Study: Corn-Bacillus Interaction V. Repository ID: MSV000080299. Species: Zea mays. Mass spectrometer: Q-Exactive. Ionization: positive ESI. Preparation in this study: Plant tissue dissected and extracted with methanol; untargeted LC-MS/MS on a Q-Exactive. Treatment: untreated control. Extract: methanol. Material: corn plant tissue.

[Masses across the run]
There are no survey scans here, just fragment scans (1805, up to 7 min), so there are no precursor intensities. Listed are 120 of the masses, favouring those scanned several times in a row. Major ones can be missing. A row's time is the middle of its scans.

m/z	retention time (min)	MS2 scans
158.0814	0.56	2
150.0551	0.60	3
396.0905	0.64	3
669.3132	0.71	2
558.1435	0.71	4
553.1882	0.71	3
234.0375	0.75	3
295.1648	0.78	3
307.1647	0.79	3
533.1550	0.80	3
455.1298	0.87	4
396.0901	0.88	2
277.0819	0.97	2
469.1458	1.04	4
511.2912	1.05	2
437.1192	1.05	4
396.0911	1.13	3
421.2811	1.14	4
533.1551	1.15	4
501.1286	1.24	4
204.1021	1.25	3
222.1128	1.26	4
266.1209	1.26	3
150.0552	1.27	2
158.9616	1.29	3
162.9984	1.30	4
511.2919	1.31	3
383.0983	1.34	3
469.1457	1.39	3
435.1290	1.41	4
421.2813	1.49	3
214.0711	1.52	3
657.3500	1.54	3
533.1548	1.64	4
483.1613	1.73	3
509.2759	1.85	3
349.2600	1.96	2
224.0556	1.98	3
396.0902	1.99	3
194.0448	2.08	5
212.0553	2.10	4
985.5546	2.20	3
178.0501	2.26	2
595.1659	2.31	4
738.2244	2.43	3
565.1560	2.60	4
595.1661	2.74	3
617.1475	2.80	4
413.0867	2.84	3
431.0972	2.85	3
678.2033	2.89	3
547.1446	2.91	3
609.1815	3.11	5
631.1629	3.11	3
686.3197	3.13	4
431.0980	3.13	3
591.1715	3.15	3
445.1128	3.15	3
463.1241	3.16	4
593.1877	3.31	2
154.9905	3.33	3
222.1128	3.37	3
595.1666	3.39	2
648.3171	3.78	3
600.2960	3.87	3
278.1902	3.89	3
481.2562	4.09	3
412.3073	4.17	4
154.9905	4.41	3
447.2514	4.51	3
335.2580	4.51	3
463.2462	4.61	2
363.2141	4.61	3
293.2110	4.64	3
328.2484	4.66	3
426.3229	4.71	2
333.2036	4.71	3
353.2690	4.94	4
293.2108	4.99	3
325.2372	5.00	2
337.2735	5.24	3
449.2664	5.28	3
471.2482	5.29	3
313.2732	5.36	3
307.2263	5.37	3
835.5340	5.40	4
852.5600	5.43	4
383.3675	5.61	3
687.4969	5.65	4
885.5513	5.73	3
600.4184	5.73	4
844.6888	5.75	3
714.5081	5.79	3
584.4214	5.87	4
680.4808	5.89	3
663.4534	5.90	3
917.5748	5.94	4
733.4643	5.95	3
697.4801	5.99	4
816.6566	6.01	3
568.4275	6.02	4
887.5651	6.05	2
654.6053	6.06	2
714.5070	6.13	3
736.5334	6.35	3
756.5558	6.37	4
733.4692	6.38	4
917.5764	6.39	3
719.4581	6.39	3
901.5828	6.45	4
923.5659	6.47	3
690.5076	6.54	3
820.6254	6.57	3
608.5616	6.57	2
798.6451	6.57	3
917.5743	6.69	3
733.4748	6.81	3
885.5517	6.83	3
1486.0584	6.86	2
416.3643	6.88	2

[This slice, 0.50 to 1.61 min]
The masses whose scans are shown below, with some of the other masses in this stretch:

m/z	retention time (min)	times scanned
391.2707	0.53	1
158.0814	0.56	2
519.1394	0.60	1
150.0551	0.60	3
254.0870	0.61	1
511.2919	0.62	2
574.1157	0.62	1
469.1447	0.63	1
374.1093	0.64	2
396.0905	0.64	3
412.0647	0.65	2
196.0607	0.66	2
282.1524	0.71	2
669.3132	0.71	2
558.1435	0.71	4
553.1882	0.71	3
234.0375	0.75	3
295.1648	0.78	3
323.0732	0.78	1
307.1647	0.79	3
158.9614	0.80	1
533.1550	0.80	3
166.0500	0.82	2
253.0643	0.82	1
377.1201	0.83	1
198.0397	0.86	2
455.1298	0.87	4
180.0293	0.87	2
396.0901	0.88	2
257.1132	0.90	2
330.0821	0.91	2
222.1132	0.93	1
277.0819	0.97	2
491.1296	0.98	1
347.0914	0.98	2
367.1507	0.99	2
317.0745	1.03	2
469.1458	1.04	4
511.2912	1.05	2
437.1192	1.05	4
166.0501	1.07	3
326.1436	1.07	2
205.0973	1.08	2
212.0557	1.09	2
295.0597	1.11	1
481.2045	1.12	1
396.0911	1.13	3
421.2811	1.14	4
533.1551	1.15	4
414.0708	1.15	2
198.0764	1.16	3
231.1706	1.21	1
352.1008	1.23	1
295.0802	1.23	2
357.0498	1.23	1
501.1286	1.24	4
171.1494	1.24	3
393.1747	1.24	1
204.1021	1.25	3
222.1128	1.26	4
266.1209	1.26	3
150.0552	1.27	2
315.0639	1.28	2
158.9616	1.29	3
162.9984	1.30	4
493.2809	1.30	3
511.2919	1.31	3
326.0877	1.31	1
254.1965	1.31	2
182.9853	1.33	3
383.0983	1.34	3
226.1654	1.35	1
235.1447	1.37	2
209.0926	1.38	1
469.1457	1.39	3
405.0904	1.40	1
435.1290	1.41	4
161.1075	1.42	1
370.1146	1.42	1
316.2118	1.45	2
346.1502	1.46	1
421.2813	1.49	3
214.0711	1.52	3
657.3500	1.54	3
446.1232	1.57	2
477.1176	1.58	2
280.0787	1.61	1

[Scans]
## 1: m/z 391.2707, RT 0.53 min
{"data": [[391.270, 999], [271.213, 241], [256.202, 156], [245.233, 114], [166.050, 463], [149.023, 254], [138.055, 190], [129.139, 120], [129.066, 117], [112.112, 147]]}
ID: Assigned product ions: 271.213 C13H27N4O2+, 166.050 C8H8NO3+, 149.023 C8H5O3+. Best ion formula, uncertain: C21H35N4O3+. (p = 0.56)

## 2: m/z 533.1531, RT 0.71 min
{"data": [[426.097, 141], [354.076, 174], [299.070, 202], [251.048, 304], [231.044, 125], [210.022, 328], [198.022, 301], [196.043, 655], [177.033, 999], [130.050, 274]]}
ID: C20H29N4O11S+; most likely C20H28N4O11S as [M+H]+. No structure assigned. (p = 0.81) Likely class: Carboxylic acids and derivatives.

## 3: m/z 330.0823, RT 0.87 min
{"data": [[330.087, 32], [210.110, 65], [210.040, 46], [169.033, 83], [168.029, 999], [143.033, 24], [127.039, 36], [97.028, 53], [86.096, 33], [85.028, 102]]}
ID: Precursor loses C6H10O5 to 168.029. C13H16NO9+; most likely C13H15NO9 as [M+H]+. No structure assigned. (p = 0.81)

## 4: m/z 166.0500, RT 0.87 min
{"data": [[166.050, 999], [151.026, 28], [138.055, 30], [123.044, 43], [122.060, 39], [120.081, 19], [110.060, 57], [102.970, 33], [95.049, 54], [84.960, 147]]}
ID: Probably not a sample metabolite as such: calcium adduct ion, CaC2H12N3O3+. (p = 0.59)

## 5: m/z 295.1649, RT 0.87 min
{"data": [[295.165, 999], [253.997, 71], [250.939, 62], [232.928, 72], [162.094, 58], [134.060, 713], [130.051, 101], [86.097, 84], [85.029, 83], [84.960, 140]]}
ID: C15H23N2O4+; most likely C15H22N2O4 as [M+H]+. No structure assigned. This scan alone may not settle the call. (p = 0.77)

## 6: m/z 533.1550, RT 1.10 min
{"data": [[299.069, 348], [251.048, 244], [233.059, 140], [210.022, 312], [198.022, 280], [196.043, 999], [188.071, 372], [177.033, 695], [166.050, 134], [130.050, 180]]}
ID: Peaks explained: 196.043 C9H10NO2S+, 188.071 C11H10NO2+. C20H29N4O11S+; most likely C20H28N4O11S as [M+H]+. No structure assigned. (p = 0.80) Likely class: Carboxylic acids and derivatives.

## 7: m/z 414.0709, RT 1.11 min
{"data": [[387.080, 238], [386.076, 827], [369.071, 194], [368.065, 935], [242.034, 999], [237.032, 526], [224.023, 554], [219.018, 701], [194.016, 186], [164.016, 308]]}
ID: Precursor loses CO to 386.076, CH2O2 to 368.065. Candidate ion formulas, none certain: C19H16ClF3NO4+ 0.48. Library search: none.

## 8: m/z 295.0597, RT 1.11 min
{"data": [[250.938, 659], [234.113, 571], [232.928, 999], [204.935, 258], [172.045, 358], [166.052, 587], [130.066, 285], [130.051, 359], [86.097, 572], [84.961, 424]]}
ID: Likely inorganic or metal-containing ion. This scan alone may not settle the call. (p = 0.78)

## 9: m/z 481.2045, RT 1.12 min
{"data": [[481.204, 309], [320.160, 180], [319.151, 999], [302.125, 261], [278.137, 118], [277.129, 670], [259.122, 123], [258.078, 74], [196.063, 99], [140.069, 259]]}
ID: Precursor loses C6H10O5 to 319.151. Formula: undetermined. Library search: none.

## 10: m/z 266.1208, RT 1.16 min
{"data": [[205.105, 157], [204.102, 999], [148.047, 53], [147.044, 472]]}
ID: C14H20NO2S+; most likely C14H20NO2S as [M]+. No structure assigned. (p = 0.87).
Structure candidates for C14H20NO2S [M]+, most likely first: 0.24 C[S+](C)CCCNC(=O)C=Cc1ccc(O)cc1 (in silico); 0.76 none of these

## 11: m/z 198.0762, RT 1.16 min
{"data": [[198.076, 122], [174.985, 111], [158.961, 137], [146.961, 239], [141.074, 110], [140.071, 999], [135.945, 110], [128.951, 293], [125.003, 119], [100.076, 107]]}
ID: Best ion formula, uncertain: C9H12NO4+. This scan alone may not settle the call. (p = 0.76)

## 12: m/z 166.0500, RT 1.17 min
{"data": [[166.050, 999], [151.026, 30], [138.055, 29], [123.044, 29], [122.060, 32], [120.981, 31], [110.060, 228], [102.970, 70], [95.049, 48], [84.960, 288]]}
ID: Precursor loses HNCO to 123.044, CO2 to 122.060. The ion is C8H8NO3+. Possibly formed in the source.

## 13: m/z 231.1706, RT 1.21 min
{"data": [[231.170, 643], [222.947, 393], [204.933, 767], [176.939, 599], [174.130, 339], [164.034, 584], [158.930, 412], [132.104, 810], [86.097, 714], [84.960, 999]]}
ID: C11H23N2O3+; most likely C11H22N2O3 as [M+H]+. No structure assigned. Some main peaks are unassigned, so the spectrum may be mixed.

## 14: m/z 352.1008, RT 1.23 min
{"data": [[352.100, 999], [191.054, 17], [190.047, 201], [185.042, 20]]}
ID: Precursor loses C6H10O5 to 190.047. Fragments: 190.047 C8H9NNaO3+, 185.042 C6H10NaO5+. C14H19NNaO8+; most likely C14H19NO8 as [M+Na]+. No structure assigned. (p = 0.71).
Structure candidates for C14H19NO8 [M+Na]+, most likely first: 0.10 Lithospermoside, N#CC=C1C=CC(O)C(O)C1OC1OC(CO)C(O)C(O)C1O; 0.90 none of these

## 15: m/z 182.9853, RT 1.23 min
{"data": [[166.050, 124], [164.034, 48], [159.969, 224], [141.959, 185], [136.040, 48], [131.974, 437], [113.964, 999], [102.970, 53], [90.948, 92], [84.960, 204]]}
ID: Likely inorganic or metal-containing ion. (p = 0.80)

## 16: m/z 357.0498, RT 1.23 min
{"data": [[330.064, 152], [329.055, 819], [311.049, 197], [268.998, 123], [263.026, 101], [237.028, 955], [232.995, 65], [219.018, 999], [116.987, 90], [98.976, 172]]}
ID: Precursor loses CO to 329.055. Candidate ion formulas, none certain: C12H13N4O7S+ 0.56. If right, neutral C12H12N4O7S, [M+H]+. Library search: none.

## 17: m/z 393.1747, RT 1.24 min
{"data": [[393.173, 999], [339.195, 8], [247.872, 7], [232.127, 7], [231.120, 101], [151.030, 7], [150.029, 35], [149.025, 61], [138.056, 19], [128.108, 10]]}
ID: C15H30NaO10+; most likely C15H30O10 as [M+Na]+. No structure assigned. This scan alone may not settle the call. (p = 0.79)

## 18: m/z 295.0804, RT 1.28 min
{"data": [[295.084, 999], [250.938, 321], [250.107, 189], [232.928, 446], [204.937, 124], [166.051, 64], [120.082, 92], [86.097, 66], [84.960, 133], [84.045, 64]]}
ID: Likely inorganic or metal-containing ion. (p = 0.80)

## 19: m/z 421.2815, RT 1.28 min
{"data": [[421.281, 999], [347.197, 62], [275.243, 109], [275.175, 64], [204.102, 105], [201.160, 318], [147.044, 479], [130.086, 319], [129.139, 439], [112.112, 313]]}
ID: Fragment formulas: 147.044 C9H7O2+, 130.086 C6H12NO2+, 129.139 C7H17N2+. C22H37N4O4+; most likely C22H36N4O4 as [M+H]+. No structure assigned. (p = 0.89)

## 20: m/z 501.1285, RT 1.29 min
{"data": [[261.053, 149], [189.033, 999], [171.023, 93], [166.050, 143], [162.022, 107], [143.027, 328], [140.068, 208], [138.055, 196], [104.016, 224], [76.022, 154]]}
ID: Best ion formula, uncertain: C19H25N4O10S+. (p = 0.64)

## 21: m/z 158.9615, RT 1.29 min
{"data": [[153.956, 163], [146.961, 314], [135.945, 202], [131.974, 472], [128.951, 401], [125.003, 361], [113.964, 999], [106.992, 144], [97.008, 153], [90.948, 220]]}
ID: Likely salt cluster ion. (p = 0.80)

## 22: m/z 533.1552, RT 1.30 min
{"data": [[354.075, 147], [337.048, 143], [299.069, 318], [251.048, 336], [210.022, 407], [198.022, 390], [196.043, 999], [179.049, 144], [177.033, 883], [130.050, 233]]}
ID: C20H29N4O11S+; most likely C20H28N4O11S as [M+H]+. No structure assigned. (p = 0.81) Likely class: Carboxylic acids and derivatives.

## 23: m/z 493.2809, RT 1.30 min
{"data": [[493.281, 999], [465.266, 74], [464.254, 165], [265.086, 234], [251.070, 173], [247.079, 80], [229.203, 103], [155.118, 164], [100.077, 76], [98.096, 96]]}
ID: Tentatively O=C1C2c3cc(ccc3OC2c2ccc(O)cc2)C2CC(O)=NCCCN1CCCCNCCCN2 or a related isomer (C28H36N4O4, [M+H]+). (p = 0.51).
Structure candidates for C28H36N4O4 [M+H]+, most likely first: 0.35 O=C1C2c3cc(ccc3OC2c2ccc(O)cc2)C2CC(O)=NCCCN1CCCCNCCCN2; 0.12 O=C1CC2NCCCNCCCCN(CCCN1)C(=O)C=Cc1ccc(O)c(c1)Oc1ccc2cc1; 0.11 O=C1CC2NCCCNCCCCN(CCCN1)C(=O)C1c3c(cccc32)OC1c1ccc(O)cc1; 0.06 O=C1CC2NCCCCNCCCN(CCCN1)C(=O)C1c3cc2ccc3OC1c1ccc(O)cc1; 0.36 none of these

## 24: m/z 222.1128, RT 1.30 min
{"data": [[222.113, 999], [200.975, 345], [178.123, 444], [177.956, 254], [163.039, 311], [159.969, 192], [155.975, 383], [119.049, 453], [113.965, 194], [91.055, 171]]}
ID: Precursor loses CO2 to 178.123, C3H9N to 163.039. The ion is C12H16NO3+.

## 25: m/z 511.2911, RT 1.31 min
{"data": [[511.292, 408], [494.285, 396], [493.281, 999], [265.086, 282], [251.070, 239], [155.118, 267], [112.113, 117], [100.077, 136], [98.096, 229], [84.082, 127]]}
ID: Precursor loses H2O to 493.281. C28H39N4O5+; most likely C28H38N4O5 as [M+H]+. No structure assigned. This scan alone may not settle the call. (p = 0.89)

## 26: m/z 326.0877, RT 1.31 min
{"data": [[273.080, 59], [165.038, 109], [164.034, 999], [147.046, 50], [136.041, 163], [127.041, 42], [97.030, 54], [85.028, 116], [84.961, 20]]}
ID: Precursor loses C6H10O5 to 164.034. C14H16NO8+; most likely C14H15NO8 as [M+H]+. No structure assigned. This scan alone may not settle the call. (p = 0.72)

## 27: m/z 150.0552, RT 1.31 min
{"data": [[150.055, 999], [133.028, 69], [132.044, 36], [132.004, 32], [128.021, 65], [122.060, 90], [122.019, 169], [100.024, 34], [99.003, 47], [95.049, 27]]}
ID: Precursor loses NH3 to 133.028, H2O to 132.044, CO to 122.060. C8H8NO2+; most likely C8H7NO2 as [M+H]+. No structure assigned.

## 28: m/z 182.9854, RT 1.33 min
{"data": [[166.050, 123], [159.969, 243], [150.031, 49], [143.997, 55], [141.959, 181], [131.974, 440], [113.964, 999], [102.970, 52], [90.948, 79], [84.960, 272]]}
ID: Likely inorganic or metal-containing ion. (p = 0.80)

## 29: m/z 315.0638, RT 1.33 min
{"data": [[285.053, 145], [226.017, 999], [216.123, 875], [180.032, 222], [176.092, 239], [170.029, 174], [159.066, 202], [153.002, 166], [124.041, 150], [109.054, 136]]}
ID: Precursor loses CH2O to 285.053. Formula: undetermined. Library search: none.

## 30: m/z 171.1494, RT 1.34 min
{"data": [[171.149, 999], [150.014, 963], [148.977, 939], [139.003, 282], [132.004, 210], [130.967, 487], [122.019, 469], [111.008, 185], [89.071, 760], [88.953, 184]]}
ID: Best ion formula, uncertain: C9H19N2O+. This scan alone may not settle the call. Some main peaks are unassigned, so the spectrum may be mixed.

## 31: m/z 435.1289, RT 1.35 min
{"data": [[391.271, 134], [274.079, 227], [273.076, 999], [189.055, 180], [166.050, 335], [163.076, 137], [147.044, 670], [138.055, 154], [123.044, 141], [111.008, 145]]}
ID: Precursor loses C6H10O5 to 273.076. C21H23O10+; most likely C21H22O10 as [M+H]+. No structure assigned. (p = 0.86)

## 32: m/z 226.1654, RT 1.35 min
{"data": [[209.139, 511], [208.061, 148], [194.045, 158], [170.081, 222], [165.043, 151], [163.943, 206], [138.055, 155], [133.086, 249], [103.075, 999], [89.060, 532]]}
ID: Precursor loses NH3 to 209.139. Assigned ions: 209.139 C9H21O5+, 133.086 C6H13O3+, 103.075 C5H11O2+, 89.060 C4H9O2+. Tentatively COCCOCCOCCOCCO (C9H20O5, [M+NH4]+). (p = 0.63). Likely class: Organooxygen compounds.
Structure candidates for C9H20O5 [M+NH4]+, most likely first: 0.63 COCCOCCOCCOCCO; 0.37 none of these

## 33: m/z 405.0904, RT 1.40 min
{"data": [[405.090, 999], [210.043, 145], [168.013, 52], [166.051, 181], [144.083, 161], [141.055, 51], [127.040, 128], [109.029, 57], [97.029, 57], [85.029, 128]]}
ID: Small ions: 141.055 C7H9O3+, 109.029 C6H5O2+, 97.029 C5H5O2+, 85.029 C4H5O2+. Formula: undetermined. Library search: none.

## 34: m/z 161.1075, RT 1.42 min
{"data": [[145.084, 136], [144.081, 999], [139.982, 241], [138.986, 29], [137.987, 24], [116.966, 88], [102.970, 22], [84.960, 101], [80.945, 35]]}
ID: C10H13N2+; most likely C10H12N2 as [M+H]+. No structure assigned. (p = 0.98). Likely class: Indoles and derivatives.
Structure candidates for C10H12N2 [M+H]+, most likely first: 0.38 Tryptamine, NCCc1c[nH]c2ccccc12; 0.03 1-(1H-indol-3-yl)ethanamine, CC(N)c1c[nH]c2ccccc12; 0.59 none of these

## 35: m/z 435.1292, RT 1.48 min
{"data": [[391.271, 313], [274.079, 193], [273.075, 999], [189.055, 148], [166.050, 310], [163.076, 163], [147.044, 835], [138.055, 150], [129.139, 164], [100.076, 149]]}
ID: Precursor loses C6H10O5 to 273.075. C21H23O10+; most likely C21H22O10 as [M+H]+. No structure assigned. (p = 0.84)

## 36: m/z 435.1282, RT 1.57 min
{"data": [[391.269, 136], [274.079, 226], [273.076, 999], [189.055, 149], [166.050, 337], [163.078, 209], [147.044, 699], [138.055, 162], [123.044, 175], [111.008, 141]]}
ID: Precursor loses C6H10O5 to 273.076. Assigned ions: 273.076 C15H13O5+, 189.055 C11H9O3+, 147.044 C9H7O2+, 123.044 C7H7O2+, 111.008 C5H3O3+. C21H23O10+; most likely C21H22O10 as [M+H]+. No structure assigned. (p = 0.86)

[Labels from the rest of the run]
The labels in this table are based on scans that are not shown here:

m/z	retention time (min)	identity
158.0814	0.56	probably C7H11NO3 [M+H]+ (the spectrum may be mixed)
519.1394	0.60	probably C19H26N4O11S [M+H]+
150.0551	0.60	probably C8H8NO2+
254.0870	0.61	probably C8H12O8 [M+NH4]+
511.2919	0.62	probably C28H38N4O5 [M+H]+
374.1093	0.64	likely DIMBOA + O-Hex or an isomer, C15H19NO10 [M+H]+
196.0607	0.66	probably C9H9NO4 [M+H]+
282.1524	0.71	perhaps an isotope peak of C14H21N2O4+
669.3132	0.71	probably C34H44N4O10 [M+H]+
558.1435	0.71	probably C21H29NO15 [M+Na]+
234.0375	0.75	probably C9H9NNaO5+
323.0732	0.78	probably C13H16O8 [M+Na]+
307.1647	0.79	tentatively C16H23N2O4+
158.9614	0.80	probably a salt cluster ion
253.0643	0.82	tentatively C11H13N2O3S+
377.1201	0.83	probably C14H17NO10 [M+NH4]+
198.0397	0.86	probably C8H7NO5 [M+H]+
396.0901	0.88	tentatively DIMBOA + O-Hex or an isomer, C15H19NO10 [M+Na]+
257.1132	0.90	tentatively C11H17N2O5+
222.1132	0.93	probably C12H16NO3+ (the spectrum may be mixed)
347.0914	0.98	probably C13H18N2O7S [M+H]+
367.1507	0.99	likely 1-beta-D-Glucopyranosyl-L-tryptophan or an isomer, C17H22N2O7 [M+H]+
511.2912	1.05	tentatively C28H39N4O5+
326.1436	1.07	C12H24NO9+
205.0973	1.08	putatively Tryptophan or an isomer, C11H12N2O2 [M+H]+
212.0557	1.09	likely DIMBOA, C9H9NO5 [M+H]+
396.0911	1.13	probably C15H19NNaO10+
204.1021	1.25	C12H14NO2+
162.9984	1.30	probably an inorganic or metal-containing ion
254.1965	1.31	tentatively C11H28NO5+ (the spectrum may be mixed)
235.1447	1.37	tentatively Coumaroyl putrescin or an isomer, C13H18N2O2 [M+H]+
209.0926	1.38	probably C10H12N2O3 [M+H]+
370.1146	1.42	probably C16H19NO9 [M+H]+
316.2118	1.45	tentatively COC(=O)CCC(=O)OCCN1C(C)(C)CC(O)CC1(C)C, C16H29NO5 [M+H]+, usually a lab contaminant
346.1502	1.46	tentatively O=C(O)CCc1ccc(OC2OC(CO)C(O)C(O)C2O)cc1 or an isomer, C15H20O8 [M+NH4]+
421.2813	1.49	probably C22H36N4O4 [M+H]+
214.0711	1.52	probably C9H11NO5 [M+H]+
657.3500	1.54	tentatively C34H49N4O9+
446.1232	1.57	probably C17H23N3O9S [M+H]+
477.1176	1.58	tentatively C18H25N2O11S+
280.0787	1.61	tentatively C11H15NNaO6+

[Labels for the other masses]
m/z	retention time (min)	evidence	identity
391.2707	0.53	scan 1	tentatively C21H35N4O3+
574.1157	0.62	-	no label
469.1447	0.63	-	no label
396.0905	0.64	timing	probably [M+Na]+ of the molecule that gives 374.1093 (likely DIMBOA + O-Hex or an isomer)
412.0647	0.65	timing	probably [M+K]+ of the molecule that gives 374.1093 (likely DIMBOA + O-Hex or an isomer)
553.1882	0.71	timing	probably [M+NH4]+ of the molecule that gives 558.1435 (C21H29NO15)
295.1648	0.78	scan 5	probably C15H22N2O4 [M+H]+
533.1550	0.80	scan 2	probably C20H28N4O11S [M+H]+
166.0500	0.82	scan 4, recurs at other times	probably a calcium adduct ion (perhaps background, or a peak's tail)
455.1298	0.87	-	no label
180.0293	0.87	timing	probably [M+H-H2O]+ of the molecule that gives 198.0397 (C8H7NO5)
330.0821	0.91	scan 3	probably C13H15NO9 [M+H]+
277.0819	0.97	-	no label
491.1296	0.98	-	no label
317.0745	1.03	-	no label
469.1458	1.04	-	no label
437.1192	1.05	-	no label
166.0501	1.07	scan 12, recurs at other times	probably C8H8NO3+ (perhaps background, or a peak's tail)
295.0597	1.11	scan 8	probably an inorganic or metal-containing ion
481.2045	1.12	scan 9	no label
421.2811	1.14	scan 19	probably C22H36N4O4 [M+H]+
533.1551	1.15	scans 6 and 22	probably C20H28N4O11S [M+H]+
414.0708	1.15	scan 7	no label
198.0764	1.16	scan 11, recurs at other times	tentatively C9H12NO4+ (perhaps background, or a peak's tail)
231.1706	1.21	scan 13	probably C11H22N2O3 [M+H]+ (the spectrum may be mixed)
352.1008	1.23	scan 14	probably C14H19NO8 [M+Na]+
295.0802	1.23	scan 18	probably an inorganic or metal-containing ion
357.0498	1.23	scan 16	no label
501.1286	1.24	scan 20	tentatively C19H25N4O10S+
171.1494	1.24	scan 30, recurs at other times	tentatively C9H19N2O+ (the spectrum may be mixed) (perhaps background, or a peak's tail)
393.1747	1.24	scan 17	probably C15H30O10 [M+Na]+
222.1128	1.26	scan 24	probably C12H16NO3+
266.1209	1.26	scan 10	probably C14H20NO2S [M]+
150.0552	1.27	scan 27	probably C8H7NO2 [M+H]+
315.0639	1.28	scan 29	no label
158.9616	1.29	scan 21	probably a salt cluster ion
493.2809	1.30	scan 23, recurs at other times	tentatively O=C1C2c3cc(ccc3OC2c2ccc(O)cc2)C2CC(O)=NCCCN1CCCCNCCCN2 or an isomer, C28H36N4O4 [M+H]+ (perhaps background, or a peak's tail)
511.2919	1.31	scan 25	probably C28H38N4O5 [M+H]+
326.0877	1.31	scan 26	probably C14H15NO8 [M+H]+
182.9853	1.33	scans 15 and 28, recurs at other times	probably an inorganic or metal-containing ion (perhaps background, or a peak's tail)
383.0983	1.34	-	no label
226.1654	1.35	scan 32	tentatively COCCOCCOCCOCCO, C9H20O5 [M+NH4]+, usually a lab contaminant
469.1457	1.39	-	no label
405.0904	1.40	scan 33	no label
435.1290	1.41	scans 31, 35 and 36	probably C21H22O10 [M+H]+
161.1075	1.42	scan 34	probably C10H12N2 [M+H]+

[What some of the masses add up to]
- At 0.64 min, 3 masses probably come from one molecule, likely DIMBOA + O-Hex or an isomer (C15H19NO10): 374.1093 [M+H]+, 396.0905 [M+Na]+ and 412.0647 [M+K]+.
- At 0.71 min, 2 masses probably come from one molecule, C21H29NO15: 558.1435 [M+Na]+ and 553.1882 [M+NH4]+.
- At 0.86 min, 2 masses probably come from one molecule, C8H7NO5: 198.0397 [M+H]+ and 180.0293 [M+H-H2O]+.